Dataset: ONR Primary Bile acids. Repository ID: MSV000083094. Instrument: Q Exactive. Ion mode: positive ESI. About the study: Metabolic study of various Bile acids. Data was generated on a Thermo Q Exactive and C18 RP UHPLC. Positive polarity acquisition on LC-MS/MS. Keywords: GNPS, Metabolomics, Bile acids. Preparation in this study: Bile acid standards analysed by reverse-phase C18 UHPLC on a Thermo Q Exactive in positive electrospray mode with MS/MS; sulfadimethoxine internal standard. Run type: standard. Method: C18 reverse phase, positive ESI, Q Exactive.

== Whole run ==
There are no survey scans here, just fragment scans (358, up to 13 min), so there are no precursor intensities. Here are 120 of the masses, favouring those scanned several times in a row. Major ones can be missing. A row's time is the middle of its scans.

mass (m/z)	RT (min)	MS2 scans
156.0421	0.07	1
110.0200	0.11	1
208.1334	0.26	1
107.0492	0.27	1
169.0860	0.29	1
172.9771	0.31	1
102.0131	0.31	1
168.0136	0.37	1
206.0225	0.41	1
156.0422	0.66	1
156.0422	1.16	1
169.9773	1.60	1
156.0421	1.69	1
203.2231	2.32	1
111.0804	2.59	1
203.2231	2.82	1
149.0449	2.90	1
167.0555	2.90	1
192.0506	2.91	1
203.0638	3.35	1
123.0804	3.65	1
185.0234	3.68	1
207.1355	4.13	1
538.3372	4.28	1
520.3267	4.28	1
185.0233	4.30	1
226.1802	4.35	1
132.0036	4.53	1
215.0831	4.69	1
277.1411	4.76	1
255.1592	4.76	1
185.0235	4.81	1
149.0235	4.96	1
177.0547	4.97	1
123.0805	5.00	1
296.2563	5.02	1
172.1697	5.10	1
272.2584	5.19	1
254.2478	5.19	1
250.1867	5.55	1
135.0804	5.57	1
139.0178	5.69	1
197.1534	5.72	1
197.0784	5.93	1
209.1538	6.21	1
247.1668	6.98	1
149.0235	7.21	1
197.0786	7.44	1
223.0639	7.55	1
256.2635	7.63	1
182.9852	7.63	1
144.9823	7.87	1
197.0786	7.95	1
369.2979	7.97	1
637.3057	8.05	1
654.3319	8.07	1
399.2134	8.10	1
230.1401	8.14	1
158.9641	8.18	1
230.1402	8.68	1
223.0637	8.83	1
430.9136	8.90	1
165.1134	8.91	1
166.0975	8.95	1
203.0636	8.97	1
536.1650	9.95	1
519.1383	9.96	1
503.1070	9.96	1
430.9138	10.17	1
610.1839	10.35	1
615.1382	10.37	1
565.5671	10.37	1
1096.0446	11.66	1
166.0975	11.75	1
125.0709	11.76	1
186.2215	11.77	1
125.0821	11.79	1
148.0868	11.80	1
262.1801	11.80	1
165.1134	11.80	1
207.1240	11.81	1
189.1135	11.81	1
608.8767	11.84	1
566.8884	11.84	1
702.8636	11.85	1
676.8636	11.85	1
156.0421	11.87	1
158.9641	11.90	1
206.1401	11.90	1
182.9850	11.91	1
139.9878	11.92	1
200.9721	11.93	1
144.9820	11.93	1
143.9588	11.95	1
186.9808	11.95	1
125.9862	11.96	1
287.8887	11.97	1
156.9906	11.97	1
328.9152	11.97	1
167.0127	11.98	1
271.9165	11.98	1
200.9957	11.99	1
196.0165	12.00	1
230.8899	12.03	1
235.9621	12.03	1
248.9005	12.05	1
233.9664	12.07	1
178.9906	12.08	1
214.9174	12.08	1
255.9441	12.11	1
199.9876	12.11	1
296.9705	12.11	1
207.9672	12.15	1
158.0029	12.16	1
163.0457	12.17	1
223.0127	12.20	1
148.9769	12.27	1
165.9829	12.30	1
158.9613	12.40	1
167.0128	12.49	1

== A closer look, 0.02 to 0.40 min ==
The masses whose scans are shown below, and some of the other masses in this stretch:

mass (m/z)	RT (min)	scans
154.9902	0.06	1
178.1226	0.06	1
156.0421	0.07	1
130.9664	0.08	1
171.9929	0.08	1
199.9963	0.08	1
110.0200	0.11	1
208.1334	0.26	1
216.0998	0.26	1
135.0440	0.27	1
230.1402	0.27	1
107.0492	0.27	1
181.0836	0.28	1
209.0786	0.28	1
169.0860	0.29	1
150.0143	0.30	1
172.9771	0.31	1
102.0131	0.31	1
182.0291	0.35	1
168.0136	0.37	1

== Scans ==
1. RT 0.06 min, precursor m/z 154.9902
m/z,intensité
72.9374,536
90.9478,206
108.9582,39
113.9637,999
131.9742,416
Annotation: Likely inorganic or metal-containing ion.

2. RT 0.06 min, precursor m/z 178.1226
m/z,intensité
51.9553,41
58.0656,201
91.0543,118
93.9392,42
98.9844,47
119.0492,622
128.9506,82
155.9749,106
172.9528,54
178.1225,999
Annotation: The ion is C11H16NO+.
Peak formulas, by exact mass:
58.0656 C3H8N+
91.0543 C7H7+
119.0492 C8H7O+
178.1225 C11H16NO+ precursor
Possible structures for C11H16NO [M]+ (probability):
(3-formylphenyl)methyl-trimethylazanium, C[N+](C)(C)Cc1cccc(C=O)c1 0.34
(2-formylphenyl)methyl-trimethylazanium, C[N+](C)(C)Cc1ccccc1C=O 0.27
trimethyl(phenacyl)azanium, C[N+](C)(C)CC(=O)c1ccccc1 0.16
(4-formylphenyl)methyl-trimethylazanium, C[N+](C)(C)Cc1ccc(C=O)cc1 0.04
none of these 0.19

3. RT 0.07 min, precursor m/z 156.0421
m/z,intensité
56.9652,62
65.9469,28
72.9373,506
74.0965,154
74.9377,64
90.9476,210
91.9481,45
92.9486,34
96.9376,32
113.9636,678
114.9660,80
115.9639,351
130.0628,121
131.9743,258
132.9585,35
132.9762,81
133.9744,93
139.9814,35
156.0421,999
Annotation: Likely inorganic or metal-containing ion. A better scan would help confirm this.

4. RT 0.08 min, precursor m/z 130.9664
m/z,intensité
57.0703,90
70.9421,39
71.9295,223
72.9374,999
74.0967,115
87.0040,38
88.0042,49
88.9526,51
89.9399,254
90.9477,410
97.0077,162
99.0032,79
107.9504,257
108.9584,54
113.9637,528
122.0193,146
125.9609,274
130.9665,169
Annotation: Likely inorganic or metal-containing ion.

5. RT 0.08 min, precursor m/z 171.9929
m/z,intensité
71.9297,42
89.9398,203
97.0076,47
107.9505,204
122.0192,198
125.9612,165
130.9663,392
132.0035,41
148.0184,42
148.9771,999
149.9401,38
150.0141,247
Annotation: Likely inorganic or metal-containing ion.

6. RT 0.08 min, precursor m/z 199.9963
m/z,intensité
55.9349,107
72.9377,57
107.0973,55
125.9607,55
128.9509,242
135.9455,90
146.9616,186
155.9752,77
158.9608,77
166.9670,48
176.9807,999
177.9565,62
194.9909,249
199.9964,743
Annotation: Likely inorganic or metal-containing ion.

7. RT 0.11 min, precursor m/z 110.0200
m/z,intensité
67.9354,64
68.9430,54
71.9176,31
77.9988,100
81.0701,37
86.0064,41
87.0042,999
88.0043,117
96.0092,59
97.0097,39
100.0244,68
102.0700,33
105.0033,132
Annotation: Likely inorganic or metal-containing ion.

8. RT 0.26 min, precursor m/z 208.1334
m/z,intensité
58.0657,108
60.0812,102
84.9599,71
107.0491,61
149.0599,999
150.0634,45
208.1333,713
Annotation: The ion is C12H18NO2+.
Peak formulas, by exact mass:
58.0657 C3H8N+
60.0812 C3H10N+
107.0491 C7H7O+
149.0599 C9H9O2+
208.1333 C12H18NO2+ precursor

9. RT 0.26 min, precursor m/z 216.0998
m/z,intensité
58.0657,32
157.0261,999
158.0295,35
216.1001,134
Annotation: Best ion formula, uncertain: C11H15NNaO2+. A better scan would help confirm this.
Peak formulas, by exact mass:
157.0261 C8H6NaO2+
216.1001 C11H15NNaO2+ precursor

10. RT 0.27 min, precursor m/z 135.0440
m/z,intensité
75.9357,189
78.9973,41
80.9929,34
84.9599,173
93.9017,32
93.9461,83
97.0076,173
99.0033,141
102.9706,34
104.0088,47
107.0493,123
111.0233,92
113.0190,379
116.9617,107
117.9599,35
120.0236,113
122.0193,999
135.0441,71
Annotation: The ion is C8H7O2+. Possibly formed in the source. Some main peaks are unassigned, so the spectrum may be mixed.

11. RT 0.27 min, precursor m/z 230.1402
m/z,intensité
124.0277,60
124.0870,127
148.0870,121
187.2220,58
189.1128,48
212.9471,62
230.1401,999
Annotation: The ion is C12H16N5+.
Peak formulas, by exact mass:
124.0870 C6H10N3+
148.0870 C8H10N3+
189.1128 C10H13N4+
230.1401 C12H16N5+ precursor

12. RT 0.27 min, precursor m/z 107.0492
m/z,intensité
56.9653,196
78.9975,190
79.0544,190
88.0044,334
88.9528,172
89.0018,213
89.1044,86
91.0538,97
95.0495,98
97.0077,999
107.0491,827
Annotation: Best ion formula, uncertain: C7H7O+. Some main peaks are unassigned, so the spectrum may be mixed.

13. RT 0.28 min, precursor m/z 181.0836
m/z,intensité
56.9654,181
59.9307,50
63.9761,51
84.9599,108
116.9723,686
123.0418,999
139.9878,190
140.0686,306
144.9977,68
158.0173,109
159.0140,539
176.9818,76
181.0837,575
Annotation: Best ion formula, uncertain: C8H14NaO3+. This spectrum alone may not be enough to confirm it. Some main peaks are unassigned, so the spectrum may be mixed.

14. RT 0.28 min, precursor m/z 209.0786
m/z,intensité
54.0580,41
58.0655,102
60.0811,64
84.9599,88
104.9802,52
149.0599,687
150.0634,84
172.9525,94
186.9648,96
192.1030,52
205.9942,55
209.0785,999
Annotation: Formula: undetermined. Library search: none.

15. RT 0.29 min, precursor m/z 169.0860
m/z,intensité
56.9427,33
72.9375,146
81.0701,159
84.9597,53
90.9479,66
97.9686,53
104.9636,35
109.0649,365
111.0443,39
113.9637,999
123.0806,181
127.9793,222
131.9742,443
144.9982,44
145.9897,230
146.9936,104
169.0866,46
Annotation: C9H13O3+; most likely C9H12O3 as [M+H]+. No structure assigned. Some main peaks are unassigned, so the spectrum may be mixed.

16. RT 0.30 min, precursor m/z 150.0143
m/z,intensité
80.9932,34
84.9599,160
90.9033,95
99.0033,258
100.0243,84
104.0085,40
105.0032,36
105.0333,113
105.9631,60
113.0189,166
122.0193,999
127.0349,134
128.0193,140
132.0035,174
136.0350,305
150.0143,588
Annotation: Likely magnesium adduct ion: MgC4H7O3Na+.

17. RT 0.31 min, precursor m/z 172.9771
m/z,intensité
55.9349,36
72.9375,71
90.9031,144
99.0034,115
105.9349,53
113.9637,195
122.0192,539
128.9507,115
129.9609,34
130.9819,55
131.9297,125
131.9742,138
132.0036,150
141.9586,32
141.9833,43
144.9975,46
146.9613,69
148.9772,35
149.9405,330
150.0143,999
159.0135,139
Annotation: Likely inorganic or metal-containing ion.

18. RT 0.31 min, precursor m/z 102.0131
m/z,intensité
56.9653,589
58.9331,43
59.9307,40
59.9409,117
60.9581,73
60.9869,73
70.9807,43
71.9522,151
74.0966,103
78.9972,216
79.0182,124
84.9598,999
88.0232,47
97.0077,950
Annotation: Likely inorganic or metal-containing ion.

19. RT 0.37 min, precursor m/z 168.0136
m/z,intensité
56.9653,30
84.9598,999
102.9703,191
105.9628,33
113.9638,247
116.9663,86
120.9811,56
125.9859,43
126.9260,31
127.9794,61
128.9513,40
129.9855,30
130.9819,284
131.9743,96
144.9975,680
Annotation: Likely inorganic or metal-containing ion.

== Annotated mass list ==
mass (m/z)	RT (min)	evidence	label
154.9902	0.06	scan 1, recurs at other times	probably an inorganic or metal-containing ion (perhaps background, or a peak's tail)
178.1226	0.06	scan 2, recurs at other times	C11H16NO+ (perhaps background, or a peak's tail)
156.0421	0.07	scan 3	probably an inorganic or metal-containing ion
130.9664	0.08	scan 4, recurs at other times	probably an inorganic or metal-containing ion (perhaps background, or a peak's tail)
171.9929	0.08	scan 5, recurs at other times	probably an inorganic or metal-containing ion (perhaps background, or a peak's tail)
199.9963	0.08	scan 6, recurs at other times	probably an inorganic or metal-containing ion (perhaps background, or a peak's tail)
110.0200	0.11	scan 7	probably an inorganic or metal-containing ion
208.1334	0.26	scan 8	C12H18NO2+
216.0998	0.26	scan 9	tentatively C11H15NNaO2+
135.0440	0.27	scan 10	probably C8H7O2+ (the spectrum may be mixed)
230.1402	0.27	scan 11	C12H16N5+
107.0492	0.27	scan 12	tentatively C7H7O+ (the spectrum may be mixed)
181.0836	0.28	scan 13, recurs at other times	tentatively C8H14NaO3+ (the spectrum may be mixed) (perhaps background, or a peak's tail)
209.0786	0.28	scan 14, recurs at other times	unknown (perhaps background, or a peak's tail)
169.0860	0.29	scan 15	probably C9H12O3 [M+H]+ (the spectrum may be mixed)
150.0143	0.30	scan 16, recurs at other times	probably a magnesium adduct ion (perhaps background, or a peak's tail)
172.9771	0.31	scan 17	probably an inorganic or metal-containing ion
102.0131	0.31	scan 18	probably an inorganic or metal-containing ion
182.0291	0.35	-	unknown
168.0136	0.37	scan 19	probably an inorganic or metal-containing ion